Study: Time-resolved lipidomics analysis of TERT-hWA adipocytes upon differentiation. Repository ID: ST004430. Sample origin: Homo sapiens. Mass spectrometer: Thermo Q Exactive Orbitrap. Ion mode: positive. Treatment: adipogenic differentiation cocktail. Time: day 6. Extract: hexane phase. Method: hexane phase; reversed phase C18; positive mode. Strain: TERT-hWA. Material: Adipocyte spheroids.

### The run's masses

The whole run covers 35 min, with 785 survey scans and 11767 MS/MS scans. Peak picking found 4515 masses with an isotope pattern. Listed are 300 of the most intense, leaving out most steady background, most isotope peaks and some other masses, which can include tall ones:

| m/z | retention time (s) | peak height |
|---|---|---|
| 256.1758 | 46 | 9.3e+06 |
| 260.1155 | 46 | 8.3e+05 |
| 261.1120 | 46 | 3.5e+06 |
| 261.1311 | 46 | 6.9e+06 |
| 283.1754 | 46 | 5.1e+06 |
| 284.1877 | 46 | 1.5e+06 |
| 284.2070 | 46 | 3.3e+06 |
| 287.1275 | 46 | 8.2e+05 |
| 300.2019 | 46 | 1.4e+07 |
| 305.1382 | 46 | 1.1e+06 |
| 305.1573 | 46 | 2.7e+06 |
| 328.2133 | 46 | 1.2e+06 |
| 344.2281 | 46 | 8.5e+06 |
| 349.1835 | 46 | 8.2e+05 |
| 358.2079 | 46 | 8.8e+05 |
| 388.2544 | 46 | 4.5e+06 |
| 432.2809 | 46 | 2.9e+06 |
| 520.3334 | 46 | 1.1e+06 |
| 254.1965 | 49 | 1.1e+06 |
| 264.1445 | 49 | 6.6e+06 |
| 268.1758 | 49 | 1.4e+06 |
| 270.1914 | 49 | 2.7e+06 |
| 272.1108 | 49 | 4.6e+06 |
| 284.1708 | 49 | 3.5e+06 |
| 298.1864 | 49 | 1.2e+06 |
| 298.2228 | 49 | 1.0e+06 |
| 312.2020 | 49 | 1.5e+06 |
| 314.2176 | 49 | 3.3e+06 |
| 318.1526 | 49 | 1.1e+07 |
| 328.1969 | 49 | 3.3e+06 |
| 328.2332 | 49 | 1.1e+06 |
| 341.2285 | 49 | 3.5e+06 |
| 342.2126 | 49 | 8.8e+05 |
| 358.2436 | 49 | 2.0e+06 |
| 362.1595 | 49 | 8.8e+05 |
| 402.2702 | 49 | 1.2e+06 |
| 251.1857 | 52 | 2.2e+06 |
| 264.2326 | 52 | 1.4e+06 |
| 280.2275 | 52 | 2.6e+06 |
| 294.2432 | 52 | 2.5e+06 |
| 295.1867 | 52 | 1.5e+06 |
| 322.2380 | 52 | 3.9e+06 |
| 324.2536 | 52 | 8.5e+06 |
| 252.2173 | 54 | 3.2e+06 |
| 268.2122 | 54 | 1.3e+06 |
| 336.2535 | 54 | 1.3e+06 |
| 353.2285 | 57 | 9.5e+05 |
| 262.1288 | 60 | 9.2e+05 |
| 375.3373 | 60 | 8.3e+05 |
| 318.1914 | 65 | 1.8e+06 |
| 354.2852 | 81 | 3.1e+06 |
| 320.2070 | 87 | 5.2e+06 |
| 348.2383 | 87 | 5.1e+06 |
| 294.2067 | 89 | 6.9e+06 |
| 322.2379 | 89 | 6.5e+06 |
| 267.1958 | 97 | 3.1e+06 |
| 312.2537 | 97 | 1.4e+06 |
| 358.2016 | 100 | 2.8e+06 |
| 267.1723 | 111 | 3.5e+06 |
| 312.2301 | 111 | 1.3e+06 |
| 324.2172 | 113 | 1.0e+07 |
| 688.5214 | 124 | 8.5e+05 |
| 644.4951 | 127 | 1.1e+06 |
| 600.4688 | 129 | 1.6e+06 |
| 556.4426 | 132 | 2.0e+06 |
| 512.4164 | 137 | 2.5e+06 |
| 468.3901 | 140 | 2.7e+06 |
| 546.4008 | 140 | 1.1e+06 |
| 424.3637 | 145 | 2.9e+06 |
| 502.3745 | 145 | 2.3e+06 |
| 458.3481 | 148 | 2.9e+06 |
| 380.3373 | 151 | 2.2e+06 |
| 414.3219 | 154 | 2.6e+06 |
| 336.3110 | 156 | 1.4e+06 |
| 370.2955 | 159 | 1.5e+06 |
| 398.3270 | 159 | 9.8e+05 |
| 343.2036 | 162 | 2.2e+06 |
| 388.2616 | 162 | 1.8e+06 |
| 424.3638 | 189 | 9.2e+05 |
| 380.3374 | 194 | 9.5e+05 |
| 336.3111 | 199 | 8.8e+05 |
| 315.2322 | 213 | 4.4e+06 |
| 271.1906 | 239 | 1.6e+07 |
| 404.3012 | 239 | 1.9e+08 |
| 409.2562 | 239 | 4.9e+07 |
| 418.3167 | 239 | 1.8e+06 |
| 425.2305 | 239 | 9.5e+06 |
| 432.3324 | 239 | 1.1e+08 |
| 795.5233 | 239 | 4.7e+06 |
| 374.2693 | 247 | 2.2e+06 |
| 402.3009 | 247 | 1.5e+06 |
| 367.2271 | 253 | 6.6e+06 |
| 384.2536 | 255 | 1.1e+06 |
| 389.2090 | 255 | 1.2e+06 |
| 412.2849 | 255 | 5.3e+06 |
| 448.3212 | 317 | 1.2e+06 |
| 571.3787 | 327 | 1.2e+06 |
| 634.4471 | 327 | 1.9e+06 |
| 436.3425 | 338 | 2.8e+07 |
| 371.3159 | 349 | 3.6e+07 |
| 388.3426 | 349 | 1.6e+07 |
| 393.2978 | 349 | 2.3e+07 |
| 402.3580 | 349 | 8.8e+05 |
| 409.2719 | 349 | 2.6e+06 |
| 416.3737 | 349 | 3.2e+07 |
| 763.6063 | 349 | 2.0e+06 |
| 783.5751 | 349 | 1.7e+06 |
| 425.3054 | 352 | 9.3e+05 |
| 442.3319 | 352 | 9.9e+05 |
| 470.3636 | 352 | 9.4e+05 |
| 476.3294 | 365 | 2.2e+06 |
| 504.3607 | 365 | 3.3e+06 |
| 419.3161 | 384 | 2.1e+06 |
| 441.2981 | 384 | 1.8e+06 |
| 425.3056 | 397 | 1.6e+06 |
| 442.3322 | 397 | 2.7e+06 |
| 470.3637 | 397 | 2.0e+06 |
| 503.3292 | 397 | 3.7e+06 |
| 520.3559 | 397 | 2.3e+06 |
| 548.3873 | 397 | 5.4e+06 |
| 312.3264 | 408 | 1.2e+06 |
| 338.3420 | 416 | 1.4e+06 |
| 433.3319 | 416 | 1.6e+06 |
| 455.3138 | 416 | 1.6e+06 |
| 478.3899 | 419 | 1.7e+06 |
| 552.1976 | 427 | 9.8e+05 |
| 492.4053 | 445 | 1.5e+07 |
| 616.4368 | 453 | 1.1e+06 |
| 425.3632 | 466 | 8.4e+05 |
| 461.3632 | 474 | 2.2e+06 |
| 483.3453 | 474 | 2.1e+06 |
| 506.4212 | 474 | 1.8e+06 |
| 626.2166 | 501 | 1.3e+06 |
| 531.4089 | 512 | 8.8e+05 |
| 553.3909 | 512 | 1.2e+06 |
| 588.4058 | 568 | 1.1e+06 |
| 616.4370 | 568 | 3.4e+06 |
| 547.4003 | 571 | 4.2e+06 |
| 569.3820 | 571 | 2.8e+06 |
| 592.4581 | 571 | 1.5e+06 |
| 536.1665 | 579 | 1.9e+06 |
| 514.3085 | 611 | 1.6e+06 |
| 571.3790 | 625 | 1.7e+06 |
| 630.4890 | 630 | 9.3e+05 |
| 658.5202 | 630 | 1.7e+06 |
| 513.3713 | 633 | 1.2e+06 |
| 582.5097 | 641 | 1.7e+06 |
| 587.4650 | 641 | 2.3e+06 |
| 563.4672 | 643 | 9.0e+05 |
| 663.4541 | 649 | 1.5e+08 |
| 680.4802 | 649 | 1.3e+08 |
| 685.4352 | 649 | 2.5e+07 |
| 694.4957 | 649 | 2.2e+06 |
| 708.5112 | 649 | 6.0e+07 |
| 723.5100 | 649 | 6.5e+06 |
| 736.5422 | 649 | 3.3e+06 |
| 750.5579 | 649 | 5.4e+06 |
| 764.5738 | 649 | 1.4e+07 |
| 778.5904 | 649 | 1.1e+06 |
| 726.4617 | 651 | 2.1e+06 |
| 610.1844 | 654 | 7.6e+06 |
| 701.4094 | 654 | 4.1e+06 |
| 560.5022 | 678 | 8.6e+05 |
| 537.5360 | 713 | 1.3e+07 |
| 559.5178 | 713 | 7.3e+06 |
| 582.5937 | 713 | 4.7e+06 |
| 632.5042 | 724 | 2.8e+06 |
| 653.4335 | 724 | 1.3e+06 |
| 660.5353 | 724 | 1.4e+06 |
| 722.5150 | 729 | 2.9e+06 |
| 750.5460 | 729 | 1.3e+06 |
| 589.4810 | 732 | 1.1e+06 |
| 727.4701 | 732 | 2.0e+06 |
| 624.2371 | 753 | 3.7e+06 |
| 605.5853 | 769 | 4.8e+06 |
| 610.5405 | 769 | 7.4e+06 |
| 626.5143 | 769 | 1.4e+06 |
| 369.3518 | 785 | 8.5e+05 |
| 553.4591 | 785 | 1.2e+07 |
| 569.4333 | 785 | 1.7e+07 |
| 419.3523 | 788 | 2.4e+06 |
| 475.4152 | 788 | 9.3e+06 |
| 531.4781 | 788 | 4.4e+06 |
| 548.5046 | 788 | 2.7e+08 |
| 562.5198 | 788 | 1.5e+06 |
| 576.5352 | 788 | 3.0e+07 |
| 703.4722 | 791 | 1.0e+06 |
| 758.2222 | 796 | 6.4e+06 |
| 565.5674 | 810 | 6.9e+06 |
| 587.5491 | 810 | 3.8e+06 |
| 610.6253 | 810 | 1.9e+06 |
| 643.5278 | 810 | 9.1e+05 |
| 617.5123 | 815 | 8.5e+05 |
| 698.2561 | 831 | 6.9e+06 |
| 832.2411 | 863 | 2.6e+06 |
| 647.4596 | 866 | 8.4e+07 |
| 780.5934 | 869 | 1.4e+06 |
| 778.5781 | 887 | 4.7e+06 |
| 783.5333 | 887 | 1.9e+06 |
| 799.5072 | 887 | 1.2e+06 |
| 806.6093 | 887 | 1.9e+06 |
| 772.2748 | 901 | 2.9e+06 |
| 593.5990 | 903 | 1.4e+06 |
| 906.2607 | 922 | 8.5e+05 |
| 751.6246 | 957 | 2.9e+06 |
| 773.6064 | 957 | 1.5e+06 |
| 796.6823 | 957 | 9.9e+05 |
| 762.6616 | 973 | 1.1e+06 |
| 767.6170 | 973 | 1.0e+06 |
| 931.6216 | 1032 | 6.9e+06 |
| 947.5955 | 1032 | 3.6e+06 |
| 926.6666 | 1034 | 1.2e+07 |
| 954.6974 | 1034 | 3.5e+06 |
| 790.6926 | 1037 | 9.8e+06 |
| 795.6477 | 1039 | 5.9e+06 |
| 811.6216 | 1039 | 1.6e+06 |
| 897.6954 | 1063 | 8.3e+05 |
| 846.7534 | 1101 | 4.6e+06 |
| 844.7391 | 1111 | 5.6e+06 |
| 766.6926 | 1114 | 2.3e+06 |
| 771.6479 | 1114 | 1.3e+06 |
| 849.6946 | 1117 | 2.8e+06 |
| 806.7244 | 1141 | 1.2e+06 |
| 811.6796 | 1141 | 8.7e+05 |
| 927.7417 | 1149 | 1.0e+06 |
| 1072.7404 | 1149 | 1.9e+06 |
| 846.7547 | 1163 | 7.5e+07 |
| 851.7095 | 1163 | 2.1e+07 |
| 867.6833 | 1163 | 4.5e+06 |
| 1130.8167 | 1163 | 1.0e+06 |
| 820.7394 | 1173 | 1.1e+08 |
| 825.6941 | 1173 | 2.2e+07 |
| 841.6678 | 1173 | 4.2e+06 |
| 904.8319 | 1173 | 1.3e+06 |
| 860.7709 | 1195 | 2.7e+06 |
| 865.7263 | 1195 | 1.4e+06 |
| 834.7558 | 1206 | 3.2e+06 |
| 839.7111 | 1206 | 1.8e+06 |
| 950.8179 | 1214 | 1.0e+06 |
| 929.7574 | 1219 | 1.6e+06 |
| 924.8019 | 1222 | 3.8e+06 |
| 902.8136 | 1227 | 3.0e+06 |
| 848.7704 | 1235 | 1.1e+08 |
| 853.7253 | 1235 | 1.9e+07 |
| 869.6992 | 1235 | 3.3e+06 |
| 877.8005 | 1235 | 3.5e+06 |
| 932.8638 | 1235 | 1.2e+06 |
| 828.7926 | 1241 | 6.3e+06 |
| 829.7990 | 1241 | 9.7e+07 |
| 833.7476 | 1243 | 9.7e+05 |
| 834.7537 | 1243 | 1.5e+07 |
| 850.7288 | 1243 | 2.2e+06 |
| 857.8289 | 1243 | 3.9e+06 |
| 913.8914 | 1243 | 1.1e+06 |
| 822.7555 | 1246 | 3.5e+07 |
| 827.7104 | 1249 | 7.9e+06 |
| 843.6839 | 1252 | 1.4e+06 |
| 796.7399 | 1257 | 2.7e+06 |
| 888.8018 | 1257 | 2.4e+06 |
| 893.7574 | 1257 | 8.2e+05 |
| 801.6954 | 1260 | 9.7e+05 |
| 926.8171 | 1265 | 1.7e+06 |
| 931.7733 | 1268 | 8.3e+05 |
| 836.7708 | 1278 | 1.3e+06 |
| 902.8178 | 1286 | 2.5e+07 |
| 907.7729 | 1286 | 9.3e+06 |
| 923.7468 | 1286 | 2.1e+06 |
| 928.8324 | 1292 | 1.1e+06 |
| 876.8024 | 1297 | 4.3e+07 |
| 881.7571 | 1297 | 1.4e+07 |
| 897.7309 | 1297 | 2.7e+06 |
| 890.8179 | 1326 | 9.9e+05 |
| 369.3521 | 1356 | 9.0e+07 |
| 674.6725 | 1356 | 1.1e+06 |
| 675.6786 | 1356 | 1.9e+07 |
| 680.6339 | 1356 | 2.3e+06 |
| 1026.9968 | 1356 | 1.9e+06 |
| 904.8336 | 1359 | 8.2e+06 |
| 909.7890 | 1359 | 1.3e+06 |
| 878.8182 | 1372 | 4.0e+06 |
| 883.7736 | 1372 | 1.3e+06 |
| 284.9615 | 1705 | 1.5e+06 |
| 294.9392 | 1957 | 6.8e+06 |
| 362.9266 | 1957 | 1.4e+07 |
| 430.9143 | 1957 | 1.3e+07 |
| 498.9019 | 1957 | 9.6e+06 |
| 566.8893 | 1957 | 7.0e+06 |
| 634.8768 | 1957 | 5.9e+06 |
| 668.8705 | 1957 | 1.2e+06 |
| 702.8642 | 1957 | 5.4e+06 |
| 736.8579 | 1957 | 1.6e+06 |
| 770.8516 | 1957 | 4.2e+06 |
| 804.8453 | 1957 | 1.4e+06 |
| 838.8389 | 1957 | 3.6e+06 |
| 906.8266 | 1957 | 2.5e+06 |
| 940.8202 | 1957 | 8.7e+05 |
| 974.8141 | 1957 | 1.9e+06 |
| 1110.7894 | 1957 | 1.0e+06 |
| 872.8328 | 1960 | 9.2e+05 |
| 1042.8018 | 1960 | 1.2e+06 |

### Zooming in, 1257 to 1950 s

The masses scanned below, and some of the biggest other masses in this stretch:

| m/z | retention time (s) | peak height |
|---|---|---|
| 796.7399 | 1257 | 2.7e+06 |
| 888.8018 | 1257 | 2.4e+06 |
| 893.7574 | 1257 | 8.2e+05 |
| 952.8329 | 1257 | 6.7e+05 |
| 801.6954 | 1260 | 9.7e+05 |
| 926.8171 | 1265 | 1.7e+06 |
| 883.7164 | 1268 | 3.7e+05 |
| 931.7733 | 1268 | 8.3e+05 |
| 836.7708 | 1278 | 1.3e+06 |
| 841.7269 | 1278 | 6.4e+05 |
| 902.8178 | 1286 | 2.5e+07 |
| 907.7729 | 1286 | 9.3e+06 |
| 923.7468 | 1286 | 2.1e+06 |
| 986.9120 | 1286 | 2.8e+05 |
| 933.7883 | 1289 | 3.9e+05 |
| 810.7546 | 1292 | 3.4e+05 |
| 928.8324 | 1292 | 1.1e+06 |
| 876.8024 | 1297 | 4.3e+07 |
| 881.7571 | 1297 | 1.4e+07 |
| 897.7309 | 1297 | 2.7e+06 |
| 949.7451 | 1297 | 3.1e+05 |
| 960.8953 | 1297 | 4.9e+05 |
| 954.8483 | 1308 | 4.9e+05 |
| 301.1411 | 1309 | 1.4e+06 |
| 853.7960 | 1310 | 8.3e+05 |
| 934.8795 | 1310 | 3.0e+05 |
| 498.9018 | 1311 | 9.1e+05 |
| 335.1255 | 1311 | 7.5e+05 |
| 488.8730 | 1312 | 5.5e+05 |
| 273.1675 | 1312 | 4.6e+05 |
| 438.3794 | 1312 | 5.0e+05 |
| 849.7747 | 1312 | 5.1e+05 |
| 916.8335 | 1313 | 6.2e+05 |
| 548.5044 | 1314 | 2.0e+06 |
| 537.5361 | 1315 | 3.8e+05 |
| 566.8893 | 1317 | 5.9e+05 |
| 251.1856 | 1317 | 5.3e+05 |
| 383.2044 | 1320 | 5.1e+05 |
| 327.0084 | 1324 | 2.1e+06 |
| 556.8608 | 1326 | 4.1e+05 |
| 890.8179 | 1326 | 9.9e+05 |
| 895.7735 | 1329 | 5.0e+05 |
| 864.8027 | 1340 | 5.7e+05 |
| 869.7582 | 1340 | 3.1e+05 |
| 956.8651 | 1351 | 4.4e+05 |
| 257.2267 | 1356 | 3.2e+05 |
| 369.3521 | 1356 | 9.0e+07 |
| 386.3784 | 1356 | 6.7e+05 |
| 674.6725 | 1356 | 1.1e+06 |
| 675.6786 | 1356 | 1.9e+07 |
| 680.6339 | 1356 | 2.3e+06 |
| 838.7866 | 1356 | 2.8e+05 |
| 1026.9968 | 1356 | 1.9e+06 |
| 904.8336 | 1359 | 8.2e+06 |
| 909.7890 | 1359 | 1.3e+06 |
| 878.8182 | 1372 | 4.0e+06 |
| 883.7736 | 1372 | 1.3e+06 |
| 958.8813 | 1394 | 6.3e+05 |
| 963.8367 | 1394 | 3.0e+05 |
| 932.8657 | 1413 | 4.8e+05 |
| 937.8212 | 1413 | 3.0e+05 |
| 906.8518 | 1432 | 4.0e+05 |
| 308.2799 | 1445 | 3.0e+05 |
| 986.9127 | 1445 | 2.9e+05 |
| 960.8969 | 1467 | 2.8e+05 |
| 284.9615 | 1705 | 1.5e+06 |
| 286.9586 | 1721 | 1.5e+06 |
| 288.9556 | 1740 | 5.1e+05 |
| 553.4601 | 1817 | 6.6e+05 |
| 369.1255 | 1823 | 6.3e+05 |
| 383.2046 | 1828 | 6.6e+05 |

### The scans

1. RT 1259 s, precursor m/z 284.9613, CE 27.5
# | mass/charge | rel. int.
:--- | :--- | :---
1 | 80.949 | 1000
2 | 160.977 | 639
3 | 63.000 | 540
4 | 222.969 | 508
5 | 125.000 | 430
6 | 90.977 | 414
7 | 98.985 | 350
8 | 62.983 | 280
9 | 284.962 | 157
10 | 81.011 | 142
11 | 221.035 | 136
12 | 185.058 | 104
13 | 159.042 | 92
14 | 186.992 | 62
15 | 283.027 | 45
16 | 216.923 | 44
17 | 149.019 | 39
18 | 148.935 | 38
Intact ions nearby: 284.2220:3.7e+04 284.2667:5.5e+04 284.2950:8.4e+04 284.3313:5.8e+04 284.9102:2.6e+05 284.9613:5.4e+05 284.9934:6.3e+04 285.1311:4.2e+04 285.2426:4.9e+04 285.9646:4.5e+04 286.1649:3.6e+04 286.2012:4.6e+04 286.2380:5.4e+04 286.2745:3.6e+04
[M+H]+ of C6H12Cl3O4P: Tris(2-chloroethyl) phosphate, O=P(OCCCl)(OCCCl)OCCCl. The spectrum may be mixed.

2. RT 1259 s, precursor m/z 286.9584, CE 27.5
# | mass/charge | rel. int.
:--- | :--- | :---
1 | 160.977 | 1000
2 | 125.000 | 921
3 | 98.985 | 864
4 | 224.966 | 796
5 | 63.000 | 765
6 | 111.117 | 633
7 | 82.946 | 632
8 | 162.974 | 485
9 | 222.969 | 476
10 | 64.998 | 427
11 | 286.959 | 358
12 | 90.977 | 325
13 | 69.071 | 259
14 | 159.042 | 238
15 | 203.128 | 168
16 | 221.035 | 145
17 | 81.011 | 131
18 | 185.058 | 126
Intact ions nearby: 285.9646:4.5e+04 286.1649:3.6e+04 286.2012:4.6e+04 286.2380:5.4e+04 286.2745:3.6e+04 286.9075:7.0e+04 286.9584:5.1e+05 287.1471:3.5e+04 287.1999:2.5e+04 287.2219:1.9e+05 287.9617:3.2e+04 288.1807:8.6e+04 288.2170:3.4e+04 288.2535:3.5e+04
Composition C6H13Cl3O4P+; not identified further. What was isolated is the M+2 isotope of that ion.

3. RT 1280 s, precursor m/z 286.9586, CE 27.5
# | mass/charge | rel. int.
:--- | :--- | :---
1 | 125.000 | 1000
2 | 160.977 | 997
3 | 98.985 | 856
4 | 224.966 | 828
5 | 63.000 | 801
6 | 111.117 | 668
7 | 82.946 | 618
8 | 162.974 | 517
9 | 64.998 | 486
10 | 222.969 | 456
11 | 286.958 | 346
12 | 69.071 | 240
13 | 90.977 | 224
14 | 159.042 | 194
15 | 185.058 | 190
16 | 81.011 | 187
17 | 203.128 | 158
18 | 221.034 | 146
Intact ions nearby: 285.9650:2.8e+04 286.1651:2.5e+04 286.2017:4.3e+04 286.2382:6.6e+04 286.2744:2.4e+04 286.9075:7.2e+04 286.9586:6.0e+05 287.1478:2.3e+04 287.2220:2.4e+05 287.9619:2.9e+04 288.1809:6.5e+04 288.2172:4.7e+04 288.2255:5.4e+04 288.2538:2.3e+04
[M+H]+ of C6H12Cl3O4P: Tris(2-chloroethyl) phosphate, O=P(OCCCl)(OCCCl)OCCCl. What was isolated is the M+2 isotope of that ion.

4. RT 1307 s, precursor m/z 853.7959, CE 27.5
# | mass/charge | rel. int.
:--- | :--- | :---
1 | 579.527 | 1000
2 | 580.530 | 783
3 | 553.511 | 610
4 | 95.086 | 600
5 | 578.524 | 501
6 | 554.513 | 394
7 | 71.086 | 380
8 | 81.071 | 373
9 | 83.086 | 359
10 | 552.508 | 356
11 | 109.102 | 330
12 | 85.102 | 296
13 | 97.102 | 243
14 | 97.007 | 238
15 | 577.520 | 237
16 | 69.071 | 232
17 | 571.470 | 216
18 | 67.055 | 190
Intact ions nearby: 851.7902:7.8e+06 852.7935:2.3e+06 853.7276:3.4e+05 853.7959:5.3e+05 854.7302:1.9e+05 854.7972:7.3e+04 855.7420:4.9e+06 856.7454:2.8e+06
Small ions: 109.102 C8H13+, 97.102 C7H13+, 95.086 C7H11+, 85.102 C6H13+, 83.086 C6H11+, 81.071 C6H9+.

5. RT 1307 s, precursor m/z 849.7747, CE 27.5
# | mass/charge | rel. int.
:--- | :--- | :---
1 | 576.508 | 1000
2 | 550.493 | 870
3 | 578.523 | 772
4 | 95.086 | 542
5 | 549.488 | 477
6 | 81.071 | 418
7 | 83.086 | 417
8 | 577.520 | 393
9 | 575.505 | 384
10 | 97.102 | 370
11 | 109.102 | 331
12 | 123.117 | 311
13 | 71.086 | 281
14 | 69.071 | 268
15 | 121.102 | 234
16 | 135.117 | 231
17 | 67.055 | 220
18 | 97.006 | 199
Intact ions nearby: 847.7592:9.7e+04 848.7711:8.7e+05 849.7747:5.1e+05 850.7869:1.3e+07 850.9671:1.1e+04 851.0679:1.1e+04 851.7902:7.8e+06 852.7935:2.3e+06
Composition C53H102NO6+; not identified further. Class: Glycerolipids. What was isolated is the M+1 isotope of that ion.

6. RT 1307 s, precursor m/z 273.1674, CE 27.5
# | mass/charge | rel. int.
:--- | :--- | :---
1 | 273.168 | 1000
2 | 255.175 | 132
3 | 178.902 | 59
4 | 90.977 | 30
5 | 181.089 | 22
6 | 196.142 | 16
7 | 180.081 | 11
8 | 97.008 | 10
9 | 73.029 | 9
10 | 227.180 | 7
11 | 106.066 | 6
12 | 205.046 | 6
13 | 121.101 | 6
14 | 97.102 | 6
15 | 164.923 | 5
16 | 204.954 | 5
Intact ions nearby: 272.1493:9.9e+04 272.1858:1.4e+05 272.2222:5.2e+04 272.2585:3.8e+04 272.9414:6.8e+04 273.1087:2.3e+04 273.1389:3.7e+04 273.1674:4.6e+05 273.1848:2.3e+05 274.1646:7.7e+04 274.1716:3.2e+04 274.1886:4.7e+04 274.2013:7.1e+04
Composition C12H26NaO5+; not identified further. Another ion of the same compound would help confirm this. The spectrum may be mixed.

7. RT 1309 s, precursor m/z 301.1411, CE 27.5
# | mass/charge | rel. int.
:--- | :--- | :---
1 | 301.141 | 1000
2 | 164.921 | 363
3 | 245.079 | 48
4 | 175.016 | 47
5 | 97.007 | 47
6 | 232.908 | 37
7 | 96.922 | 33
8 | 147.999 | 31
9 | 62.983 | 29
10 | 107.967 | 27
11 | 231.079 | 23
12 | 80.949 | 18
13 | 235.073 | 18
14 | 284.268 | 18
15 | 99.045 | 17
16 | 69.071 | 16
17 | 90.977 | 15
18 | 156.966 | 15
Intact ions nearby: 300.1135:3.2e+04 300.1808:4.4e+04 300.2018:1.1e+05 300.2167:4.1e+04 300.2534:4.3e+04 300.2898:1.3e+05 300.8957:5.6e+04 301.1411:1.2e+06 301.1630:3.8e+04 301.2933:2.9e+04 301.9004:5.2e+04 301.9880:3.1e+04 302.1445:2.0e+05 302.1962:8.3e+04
Best ion formula, uncertain: C16H22NaO4+. A better scan would help confirm this.

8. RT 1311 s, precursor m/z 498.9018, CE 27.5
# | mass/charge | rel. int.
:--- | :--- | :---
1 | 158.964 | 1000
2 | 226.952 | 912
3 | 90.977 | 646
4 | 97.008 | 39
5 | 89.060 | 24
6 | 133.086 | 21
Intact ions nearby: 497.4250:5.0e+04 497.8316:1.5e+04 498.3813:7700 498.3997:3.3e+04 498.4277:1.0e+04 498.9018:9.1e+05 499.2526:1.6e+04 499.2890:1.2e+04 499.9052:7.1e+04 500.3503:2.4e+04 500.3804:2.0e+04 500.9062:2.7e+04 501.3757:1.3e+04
Likely salt cluster ion.

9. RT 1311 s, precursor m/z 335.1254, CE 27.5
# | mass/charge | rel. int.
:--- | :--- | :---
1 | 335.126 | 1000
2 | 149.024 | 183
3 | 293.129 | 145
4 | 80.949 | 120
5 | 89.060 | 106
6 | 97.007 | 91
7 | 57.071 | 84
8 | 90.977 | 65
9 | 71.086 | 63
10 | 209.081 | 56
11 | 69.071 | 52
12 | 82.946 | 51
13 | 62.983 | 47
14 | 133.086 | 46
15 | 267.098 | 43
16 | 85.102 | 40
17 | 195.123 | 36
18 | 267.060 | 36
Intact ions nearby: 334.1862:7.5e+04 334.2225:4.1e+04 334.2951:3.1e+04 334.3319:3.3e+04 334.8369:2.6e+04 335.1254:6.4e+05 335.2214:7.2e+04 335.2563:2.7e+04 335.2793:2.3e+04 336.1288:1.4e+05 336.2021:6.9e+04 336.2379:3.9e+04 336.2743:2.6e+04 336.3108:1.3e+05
Composition C19H20NaO4+; not identified further. Another ion of the same compound would help confirm this.

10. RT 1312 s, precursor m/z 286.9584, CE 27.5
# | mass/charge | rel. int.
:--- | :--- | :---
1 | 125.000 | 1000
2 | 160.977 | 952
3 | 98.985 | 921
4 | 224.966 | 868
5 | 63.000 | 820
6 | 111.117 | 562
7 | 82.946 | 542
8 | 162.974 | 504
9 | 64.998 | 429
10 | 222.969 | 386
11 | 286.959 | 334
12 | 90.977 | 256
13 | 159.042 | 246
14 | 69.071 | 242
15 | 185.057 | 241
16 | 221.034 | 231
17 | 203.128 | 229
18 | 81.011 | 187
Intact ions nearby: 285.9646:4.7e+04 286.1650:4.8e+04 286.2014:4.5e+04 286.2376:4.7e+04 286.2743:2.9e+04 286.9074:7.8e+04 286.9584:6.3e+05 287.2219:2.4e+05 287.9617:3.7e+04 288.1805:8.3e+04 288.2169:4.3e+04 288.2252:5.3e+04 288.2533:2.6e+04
Composition C6H13Cl3O4P+; not identified further. What was isolated is the M+2 isotope of that ion.

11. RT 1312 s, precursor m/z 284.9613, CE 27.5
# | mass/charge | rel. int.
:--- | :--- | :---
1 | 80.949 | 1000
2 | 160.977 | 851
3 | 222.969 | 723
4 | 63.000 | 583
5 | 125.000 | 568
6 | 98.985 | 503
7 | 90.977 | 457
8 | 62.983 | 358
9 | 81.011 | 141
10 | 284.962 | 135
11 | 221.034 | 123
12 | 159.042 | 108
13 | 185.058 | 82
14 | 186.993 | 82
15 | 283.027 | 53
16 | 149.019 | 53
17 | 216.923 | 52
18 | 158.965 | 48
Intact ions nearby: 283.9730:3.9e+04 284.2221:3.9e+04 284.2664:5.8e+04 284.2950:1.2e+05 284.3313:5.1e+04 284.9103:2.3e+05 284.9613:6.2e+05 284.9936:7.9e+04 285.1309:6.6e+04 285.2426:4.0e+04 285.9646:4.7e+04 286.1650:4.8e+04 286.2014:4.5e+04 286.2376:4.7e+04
[M+H]+ of C6H12Cl3O4P: Tris(2-chloroethyl) phosphate, O=P(OCCCl)(OCCCl)OCCCl. Class: Organic phosphoric acids and derivatives.
Candidates for C6H12Cl3O4P [M+H]+, with the chance of each:
- Tris(2-chloroethyl) phosphate, O=P(OCCCl)(OCCCl)OCCCl: 0.99
- not listed: 0.01

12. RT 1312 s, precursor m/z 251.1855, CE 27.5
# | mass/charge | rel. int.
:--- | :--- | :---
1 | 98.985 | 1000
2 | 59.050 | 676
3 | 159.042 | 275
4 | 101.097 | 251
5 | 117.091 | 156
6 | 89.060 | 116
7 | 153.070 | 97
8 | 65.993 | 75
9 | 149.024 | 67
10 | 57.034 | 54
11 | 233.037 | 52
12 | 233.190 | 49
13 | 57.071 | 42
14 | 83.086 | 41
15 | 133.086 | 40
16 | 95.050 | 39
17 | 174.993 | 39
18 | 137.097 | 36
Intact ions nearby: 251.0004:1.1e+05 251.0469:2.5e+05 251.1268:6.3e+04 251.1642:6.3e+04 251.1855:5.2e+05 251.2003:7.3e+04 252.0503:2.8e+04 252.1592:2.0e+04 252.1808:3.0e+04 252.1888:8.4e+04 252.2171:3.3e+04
Likely formula C12H26O5 ([M+H]+, ion C12H27O5+). The spectrum may be mixed.

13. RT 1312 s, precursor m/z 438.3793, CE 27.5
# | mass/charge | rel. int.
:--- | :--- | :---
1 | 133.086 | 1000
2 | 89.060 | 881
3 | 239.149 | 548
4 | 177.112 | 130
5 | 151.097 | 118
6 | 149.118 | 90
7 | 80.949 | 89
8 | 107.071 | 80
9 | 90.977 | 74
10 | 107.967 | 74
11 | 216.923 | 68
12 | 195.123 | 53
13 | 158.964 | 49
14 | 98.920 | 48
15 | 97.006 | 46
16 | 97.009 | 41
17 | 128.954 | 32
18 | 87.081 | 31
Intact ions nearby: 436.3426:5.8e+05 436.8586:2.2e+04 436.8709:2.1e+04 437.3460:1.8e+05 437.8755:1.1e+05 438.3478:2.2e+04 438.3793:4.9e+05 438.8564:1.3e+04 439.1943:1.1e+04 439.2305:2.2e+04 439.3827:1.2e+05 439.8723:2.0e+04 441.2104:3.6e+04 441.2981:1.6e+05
Likely formula C23H48O6 ([M+NH4]+, ion C23H52NO6+). Class: Organooxygen compounds.
Annotated peaks:
- 239.149 C10H23O6+
- 195.123 C8H19O5+
- 151.097 C6H15O4+
- 149.118 C7H17O3+
- 107.071 C4H11O3+
Candidates for C23H48O6 [M+NH4]+, with the chance of each:
- 2-[2-[2-[2-(2-tridecoxyethoxy)ethoxy]ethoxy]ethoxy]ethanol, CCCCCCCCCCCCCOCCOCCOCCOCCOCCO: 0.13
- CCCCCCCCCCCC(C)OCCOCCOCCOCCOCCO (in silico): 0.08
- CCCCCCCC(CCCCC)OCCOCCOCCOCCOCCO: 0.03
- not listed: 0.76

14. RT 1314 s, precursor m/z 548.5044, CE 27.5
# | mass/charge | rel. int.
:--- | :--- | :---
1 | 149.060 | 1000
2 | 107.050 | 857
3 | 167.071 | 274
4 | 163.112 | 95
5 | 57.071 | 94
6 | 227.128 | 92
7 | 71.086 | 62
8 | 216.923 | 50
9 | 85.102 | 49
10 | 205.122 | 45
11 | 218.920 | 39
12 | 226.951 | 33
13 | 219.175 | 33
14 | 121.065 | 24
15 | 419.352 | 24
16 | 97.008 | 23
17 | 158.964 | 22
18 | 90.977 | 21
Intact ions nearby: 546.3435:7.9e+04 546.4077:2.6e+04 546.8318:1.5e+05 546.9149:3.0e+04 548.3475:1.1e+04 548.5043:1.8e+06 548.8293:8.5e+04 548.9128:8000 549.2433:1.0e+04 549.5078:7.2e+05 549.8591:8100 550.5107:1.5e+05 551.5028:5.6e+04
Likely Irganox 1076, CCCCCCCCCCCCCCCCCCOC(=O)CCc1cc(C(C)(C)C)c(O)c(C(C)(C)C)c1 or a close isomer (C35H62O3, [M+NH4]+). Class: Fatty Acyls.
Annotated peaks:
- 205.122 C13H17O2+
- 167.071 C9H11O3+
- 163.112 C11H15O+
- 149.060 C9H9O2+
- 107.050 C7H7O+
- 85.102 C6H13+
- 71.086 C5H11+
- 57.071 C4H9+

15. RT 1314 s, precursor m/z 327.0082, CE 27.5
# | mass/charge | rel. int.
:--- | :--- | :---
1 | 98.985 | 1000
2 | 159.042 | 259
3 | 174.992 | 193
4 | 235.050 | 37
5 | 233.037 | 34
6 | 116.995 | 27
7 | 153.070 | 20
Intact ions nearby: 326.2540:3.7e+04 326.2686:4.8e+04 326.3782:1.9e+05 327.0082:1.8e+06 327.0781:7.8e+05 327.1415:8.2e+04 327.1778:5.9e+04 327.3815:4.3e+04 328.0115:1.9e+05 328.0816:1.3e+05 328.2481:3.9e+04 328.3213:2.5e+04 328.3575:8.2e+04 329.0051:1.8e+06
Best ion formula, uncertain: C9H19Cl3O4P+.

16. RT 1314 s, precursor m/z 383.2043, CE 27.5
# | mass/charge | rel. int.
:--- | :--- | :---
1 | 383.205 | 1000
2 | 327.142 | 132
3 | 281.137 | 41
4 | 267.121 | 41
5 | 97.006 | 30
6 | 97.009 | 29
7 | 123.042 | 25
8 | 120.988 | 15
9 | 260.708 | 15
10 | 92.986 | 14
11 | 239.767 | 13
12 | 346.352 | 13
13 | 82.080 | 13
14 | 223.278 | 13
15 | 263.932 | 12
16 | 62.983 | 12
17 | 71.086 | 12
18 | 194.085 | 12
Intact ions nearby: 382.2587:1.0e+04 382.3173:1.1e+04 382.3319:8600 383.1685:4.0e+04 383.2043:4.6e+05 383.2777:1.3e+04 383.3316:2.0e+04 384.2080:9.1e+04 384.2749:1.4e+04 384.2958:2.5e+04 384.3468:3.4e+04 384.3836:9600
[M+Na]+ of C18H32O7; best candidate, uncertain: Tributyl citrate, CCCCOC(=O)CC(O)(CC(=O)OCCCC)C(=O)OCCCC.
Annotated peaks:
- 383.205 C18H32NaO7+ (precursor)
- 327.142 C14H24NaO7+
- 281.137 C13H22NaO5+
- 267.121 C12H20NaO5+
- 123.042 C5H8NaO2+
- 71.086 C5H11+
Candidates for C18H32O7 [M+Na]+, with the chance of each:
- Tributyl citrate, CCCCOC(=O)CC(O)(CC(=O)OCCCC)C(=O)OCCCC: 0.59
- tris(2-methylpropyl) 2-hydroxypropane-1,2,3-tricarboxylate, CC(C)COC(=O)CC(O)(CC(=O)OCC(C)C)C(=O)OCC(C)C: 0.07
- not listed: 0.34

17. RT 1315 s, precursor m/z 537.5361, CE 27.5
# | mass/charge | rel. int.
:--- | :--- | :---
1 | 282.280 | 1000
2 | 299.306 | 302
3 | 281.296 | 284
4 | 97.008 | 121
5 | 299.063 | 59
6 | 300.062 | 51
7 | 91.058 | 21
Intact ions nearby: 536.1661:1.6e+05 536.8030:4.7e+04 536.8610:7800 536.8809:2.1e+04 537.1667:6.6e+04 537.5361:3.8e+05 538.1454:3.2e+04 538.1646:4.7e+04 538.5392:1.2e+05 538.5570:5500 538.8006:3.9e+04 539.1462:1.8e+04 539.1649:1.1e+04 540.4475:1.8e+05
Likely N-[2-(hexadecanoylamino)ethyl]hexadecanamide, CCCCCCCCCCCCCCCC(=O)NCCNC(=O)CCCCCCCCCCCCCCC or a close isomer (C34H68N2O2, [M+H]+). Class: Fatty Acyls.
Annotated peaks:
- 299.306 C18H39N2O+
- 282.280 C18H36NO+
- 281.296 C18H37N2+

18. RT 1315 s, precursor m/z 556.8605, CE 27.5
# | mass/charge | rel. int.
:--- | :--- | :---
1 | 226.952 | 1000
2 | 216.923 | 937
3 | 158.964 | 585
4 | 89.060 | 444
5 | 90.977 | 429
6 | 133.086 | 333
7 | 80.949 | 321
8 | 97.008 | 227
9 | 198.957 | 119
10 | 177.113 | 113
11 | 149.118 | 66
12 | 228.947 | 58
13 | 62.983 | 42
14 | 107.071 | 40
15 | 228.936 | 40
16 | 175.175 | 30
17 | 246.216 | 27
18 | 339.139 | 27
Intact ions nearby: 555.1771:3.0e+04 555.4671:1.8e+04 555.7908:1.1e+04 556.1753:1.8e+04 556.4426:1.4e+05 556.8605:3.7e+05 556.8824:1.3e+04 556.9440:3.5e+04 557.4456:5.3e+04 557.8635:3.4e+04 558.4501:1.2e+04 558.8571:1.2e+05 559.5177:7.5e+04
Likely inorganic or metal-containing ion.

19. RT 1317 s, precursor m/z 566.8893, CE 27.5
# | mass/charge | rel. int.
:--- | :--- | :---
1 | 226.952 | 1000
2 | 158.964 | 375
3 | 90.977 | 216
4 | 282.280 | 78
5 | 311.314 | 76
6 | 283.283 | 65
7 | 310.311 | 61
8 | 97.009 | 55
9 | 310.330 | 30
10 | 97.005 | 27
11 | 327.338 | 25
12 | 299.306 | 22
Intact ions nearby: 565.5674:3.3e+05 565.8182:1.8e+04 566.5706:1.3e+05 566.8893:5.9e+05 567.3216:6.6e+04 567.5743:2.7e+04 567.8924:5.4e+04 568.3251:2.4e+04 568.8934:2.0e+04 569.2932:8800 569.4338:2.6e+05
Likely salt cluster ion.

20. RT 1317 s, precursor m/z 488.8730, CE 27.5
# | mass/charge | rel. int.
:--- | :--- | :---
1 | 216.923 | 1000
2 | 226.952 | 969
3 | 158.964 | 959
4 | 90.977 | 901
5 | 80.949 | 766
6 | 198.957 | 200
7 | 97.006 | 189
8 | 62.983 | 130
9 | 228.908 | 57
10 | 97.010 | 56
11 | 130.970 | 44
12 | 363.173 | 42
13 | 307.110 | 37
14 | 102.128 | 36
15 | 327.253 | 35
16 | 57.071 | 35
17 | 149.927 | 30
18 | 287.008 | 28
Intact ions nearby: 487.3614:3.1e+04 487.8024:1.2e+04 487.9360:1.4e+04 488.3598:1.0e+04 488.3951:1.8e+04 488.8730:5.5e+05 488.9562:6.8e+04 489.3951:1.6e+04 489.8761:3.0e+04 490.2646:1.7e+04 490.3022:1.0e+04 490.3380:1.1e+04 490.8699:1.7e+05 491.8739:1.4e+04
Likely inorganic or metal-containing ion.

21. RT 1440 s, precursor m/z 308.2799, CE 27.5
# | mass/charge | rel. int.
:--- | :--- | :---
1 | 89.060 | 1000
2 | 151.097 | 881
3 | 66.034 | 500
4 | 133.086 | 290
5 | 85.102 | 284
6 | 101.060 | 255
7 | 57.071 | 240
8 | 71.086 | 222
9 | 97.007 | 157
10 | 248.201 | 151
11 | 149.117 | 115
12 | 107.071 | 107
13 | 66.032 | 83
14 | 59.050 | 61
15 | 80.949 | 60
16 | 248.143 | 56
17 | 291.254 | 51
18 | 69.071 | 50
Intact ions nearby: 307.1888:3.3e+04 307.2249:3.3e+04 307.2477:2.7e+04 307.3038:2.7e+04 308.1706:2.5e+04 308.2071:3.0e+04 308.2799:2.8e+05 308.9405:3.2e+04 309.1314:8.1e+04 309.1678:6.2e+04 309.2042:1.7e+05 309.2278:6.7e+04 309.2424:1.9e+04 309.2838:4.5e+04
Composition C16H38NO4+; not identified further. Class: Organooxygen compounds.
Annotated peaks:
- 291.254 C16H35O4+
- 151.097 C6H15O4+
- 149.117 C7H17O3+
- 107.071 C4H11O3+
- 101.060 C5H9O2+
- 85.102 C6H13+
- 71.086 C5H11+
- 69.071 C5H9+
- 59.050 C3H7O+
- 57.071 C4H9+

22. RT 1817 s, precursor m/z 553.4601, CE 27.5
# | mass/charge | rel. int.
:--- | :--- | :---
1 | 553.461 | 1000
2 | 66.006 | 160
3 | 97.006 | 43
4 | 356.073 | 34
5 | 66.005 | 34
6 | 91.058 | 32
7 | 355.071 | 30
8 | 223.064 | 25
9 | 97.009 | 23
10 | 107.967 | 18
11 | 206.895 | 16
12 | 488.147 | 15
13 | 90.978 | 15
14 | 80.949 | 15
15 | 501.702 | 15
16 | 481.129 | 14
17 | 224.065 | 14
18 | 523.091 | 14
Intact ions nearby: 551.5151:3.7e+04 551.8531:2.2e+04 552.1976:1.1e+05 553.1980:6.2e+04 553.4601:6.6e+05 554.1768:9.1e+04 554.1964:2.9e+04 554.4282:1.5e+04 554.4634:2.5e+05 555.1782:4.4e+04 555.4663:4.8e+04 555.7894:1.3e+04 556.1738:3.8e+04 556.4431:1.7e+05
Composition C35H62NaO3+; not identified further. Another ion of the same compound would help confirm this.

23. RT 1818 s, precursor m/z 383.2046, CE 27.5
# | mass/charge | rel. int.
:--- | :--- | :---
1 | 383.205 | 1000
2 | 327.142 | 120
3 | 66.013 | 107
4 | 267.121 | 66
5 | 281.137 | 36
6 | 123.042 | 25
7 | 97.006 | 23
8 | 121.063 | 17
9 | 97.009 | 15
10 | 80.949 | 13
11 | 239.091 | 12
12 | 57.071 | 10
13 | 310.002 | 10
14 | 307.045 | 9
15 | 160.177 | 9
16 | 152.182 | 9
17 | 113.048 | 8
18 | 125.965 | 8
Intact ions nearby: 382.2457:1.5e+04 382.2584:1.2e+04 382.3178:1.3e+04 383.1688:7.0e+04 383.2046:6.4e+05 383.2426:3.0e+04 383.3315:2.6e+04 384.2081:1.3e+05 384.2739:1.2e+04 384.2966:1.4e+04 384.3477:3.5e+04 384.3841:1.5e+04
Likely Tributyl citrate, CCCCOC(=O)CC(O)(CC(=O)OCCCC)C(=O)OCCCC or a close isomer (C18H32O7, [M+Na]+). Class: Carboxylic acids and derivatives.
Annotated peaks:
- 383.205 C18H32NaO7+ (precursor)
- 327.142 C14H24NaO7+
- 281.137 C13H22NaO5+
- 267.121 C12H20NaO5+
- 239.091 C10H16NaO5+
- 123.042 C5H8NaO2+
- 121.063 C6H10NaO+
- 57.071 C4H9+
Candidates for C18H32O7 [M+Na]+, with the chance of each:
- Tributyl citrate, CCCCOC(=O)CC(O)(CC(=O)OCCCC)C(=O)OCCCC: 0.43
- tris(2-methylpropyl) 2-hydroxypropane-1,2,3-tricarboxylate, CC(C)COC(=O)CC(O)(CC(=O)OCC(C)C)C(=O)OCC(C)C: 0.05
- not listed: 0.52

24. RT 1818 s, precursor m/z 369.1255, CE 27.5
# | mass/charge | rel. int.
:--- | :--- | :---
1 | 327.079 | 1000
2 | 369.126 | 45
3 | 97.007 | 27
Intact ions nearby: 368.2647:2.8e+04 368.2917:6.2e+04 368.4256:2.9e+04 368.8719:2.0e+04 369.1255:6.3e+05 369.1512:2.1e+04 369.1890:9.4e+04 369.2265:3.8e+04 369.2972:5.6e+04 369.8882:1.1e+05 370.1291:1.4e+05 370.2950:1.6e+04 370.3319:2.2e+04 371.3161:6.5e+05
[M+H]+ of C21H21O4P; best candidate, uncertain: 2-Isopropylphenyl diphenyl phosphate, CC(C)c1ccccc1OP(=O)(Oc1ccccc1)Oc1ccccc1. Class: Organic phosphoric acids and derivatives.
Annotated peaks:
- 369.126 C21H22O4P+ (precursor)
- 327.079 C18H16O4P+
Candidates for C21H21O4P [M+H]+, with the chance of each:
- 2-Isopropylphenyl diphenyl phosphate, CC(C)c1ccccc1OP(=O)(Oc1ccccc1)Oc1ccccc1: 0.57
- diphenyl (4-propan-2-ylphenyl) phosphate, CC(C)c1ccc(OP(=O)(Oc2ccccc2)Oc2ccccc2)cc1: 0.16
- not listed: 0.27

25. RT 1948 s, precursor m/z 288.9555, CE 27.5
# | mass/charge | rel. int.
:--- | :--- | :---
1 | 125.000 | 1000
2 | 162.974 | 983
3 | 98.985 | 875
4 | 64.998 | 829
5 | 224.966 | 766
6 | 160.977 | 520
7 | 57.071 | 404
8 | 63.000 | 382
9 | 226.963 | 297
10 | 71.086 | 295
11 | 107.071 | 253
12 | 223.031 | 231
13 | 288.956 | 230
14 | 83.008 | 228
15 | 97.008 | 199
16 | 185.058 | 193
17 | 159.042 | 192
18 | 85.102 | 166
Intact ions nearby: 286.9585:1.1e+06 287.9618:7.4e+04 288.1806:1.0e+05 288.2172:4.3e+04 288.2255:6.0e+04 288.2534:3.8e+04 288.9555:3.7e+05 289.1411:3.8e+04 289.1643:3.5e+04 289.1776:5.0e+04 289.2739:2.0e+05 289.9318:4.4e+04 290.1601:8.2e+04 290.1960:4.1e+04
Small ions: 85.102 C6H13+. The spectrum may be mixed.

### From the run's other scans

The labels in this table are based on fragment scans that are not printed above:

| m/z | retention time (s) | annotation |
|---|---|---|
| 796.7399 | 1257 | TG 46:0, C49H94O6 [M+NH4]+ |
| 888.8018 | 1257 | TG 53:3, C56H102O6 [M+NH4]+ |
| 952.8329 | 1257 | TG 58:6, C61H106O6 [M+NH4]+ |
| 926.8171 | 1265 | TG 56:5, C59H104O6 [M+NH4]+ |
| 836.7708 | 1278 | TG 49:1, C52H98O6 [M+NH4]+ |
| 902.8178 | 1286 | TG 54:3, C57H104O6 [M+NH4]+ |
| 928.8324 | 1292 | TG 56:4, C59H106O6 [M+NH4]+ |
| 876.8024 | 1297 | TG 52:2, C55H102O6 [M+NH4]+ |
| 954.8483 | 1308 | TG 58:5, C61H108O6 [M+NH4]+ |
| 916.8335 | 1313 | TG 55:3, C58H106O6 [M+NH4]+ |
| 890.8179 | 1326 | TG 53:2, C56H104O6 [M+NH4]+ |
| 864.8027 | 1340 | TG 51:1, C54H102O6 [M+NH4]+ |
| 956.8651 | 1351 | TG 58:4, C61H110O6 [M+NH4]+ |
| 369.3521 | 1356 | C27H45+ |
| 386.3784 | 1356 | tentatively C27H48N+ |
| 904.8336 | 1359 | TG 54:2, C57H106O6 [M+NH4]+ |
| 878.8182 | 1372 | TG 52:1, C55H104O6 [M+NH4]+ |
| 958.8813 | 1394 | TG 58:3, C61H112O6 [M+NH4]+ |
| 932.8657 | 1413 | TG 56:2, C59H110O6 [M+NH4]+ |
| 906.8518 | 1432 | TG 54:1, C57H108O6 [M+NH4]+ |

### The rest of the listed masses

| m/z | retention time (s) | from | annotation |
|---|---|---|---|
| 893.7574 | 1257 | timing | probably [M+Na]+ of the molecule that gives 888.8018 (TG 53:3) |
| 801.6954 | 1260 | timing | probably [M+Na]+ of the molecule that gives 796.7399 (TG 46:0) |
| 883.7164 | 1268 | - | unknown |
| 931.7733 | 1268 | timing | probably [M+Na]+ of the molecule that gives 926.8171 (TG 56:5) |
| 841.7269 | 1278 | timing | probably [M+Na]+ of the molecule that gives 836.7708 (TG 49:1) |
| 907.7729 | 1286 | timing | probably [M+Na]+ of the molecule that gives 902.8178 (TG 54:3) |
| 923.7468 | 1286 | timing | probably [M+K]+ of the molecule that gives 902.8178 (TG 54:3) |
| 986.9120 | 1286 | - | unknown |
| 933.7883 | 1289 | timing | probably [M+Na]+ of the molecule that gives 928.8324 (TG 56:4) |
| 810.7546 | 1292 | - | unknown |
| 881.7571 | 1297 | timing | probably [M+Na]+ of the molecule that gives 876.8024 (TG 52:2) |
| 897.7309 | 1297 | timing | probably [M+K]+ of the molecule that gives 876.8024 (TG 52:2) |
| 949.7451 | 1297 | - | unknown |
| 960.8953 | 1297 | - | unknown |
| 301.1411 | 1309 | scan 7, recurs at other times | tentatively C16H22NaO4+ (perhaps background, or a peak's tail) |
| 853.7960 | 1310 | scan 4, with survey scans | probably an isotope peak of 850.7868 |
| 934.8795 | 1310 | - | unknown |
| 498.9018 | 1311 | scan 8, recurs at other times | probably a salt cluster ion (perhaps background, or a peak's tail) |
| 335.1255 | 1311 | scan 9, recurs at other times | probably C19H20NaO4+ (perhaps background, or a peak's tail) |
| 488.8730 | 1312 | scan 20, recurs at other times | probably an inorganic or metal-containing ion (perhaps background, or a peak's tail) |
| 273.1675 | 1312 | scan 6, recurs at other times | probably C12H26NaO5+ (the spectrum may be mixed) (perhaps background, or a peak's tail) |
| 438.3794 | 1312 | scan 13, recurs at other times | probably C23H48O6 [M+NH4]+ (perhaps background, or a peak's tail) |
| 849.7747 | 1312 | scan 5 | perhaps an isotope peak of C53H102NO6+ |
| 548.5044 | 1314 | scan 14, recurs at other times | likely Irganox 1076 or an isomer, C35H62O3 [M+NH4]+, usually a lab contaminant (perhaps background, or a peak's tail) |
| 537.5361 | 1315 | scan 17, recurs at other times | likely N-[2-(hexadecanoylamino)ethyl]hexadecanamide or an isomer, C34H68N2O2 [M+H]+, usually a lab contaminant (perhaps background, or a peak's tail) |
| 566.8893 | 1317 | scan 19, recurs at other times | probably a salt cluster ion (perhaps background, or a peak's tail) |
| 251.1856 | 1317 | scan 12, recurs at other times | probably C12H26O5 [M+H]+ (the spectrum may be mixed) (perhaps background, or a peak's tail) |
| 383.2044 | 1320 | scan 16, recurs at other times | tentatively Tributyl citrate, C18H32O7 [M+Na]+, usually a lab contaminant (perhaps background, or a peak's tail) |
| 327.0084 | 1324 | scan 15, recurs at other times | tentatively C9H19Cl3O4P+ (perhaps background, or a peak's tail) |
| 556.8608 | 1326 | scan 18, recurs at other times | probably an inorganic or metal-containing ion (perhaps background, or a peak's tail) |
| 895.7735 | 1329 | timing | probably [M+Na]+ of the molecule that gives 890.8179 (TG 53:2) |
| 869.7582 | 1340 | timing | probably [M+Na]+ of the molecule that gives 864.8027 (TG 51:1) |
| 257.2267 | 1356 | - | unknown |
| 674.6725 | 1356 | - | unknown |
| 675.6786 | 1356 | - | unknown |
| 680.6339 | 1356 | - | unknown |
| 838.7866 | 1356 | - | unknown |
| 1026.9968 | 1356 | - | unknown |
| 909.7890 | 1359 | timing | probably [M+Na]+ of the molecule that gives 904.8336 (TG 54:2) |
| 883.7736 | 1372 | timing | probably [M+Na]+ of the molecule that gives 878.8182 (TG 52:1) |
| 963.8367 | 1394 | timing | probably [M+Na]+ of the molecule that gives 958.8813 (TG 58:3) |
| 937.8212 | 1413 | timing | probably [M+Na]+ of the molecule that gives 932.8657 (TG 56:2) |
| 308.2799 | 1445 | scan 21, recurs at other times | C16H38NO4+ (perhaps background, or a peak's tail) |
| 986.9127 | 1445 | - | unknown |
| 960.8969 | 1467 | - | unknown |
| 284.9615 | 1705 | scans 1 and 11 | likely Tris(2-chloroethyl) phosphate, C6H12Cl3O4P [M+H]+ (the spectrum may be mixed), usually a lab contaminant |
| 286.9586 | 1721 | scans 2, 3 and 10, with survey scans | probably an isotope peak of 284.9615 |
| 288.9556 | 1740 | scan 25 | unknown |
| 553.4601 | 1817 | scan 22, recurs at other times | probably C35H62NaO3+ (perhaps background, or a peak's tail) |
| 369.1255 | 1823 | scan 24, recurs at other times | tentatively 2-Isopropylphenyl diphenyl phosphate, C21H21O4P [M+H]+, usually a lab contaminant (perhaps background, or a peak's tail) |
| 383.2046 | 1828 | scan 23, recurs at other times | likely Tributyl citrate or an isomer, C18H32O7 [M+Na]+, usually a lab contaminant (perhaps background, or a peak's tail) |

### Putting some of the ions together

- At 1257 s, 2 masses probably come from one molecule, TG 46:0 (C49H94O6): 796.7399 [M+NH4]+ and 801.6954 [M+Na]+.
- At 1257 s, 2 masses probably come from one molecule, TG 53:3 (C56H102O6): 888.8018 [M+NH4]+ and 893.7574 [M+Na]+.
- At 1265 s, 2 masses probably come from one molecule, TG 56:5 (C59H104O6): 926.8171 [M+NH4]+ and 931.7733 [M+Na]+.
- At 1278 s, 2 masses probably come from one molecule, TG 49:1 (C52H98O6): 836.7708 [M+NH4]+ and 841.7269 [M+Na]+.
- At 1286 s, 3 masses probably come from one molecule, TG 54:3 (C57H104O6): 902.8178 [M+NH4]+, 907.7729 [M+Na]+ and 923.7468 [M+K]+.
- At 1292 s, 2 masses probably come from one molecule, TG 56:4 (C59H106O6): 928.8324 [M+NH4]+ and 933.7883 [M+Na]+.
- At 1297 s, 3 masses probably come from one molecule, TG 52:2 (C55H102O6): 876.8024 [M+NH4]+, 881.7571 [M+Na]+ and 897.7309 [M+K]+.
- At 1326 s, 2 masses probably come from one molecule, TG 53:2 (C56H104O6): 890.8179 [M+NH4]+ and 895.7735 [M+Na]+.
- At 1340 s, 2 masses probably come from one molecule, TG 51:1 (C54H102O6): 864.8027 [M+NH4]+ and 869.7582 [M+Na]+.
- At 1359 s, 2 masses probably come from one molecule, TG 54:2 (C57H106O6): 904.8336 [M+NH4]+ and 909.7890 [M+Na]+.
- At 1372 s, 2 masses probably come from one molecule, TG 52:1 (C55H104O6): 878.8182 [M+NH4]+ and 883.7736 [M+Na]+.
- At 1394 s, 2 masses probably come from one molecule, TG 58:3 (C61H112O6): 958.8813 [M+NH4]+ and 963.8367 [M+Na]+.
- At 1413 s, 2 masses probably come from one molecule, TG 56:2 (C59H110O6): 932.8657 [M+NH4]+ and 937.8212 [M+Na]+.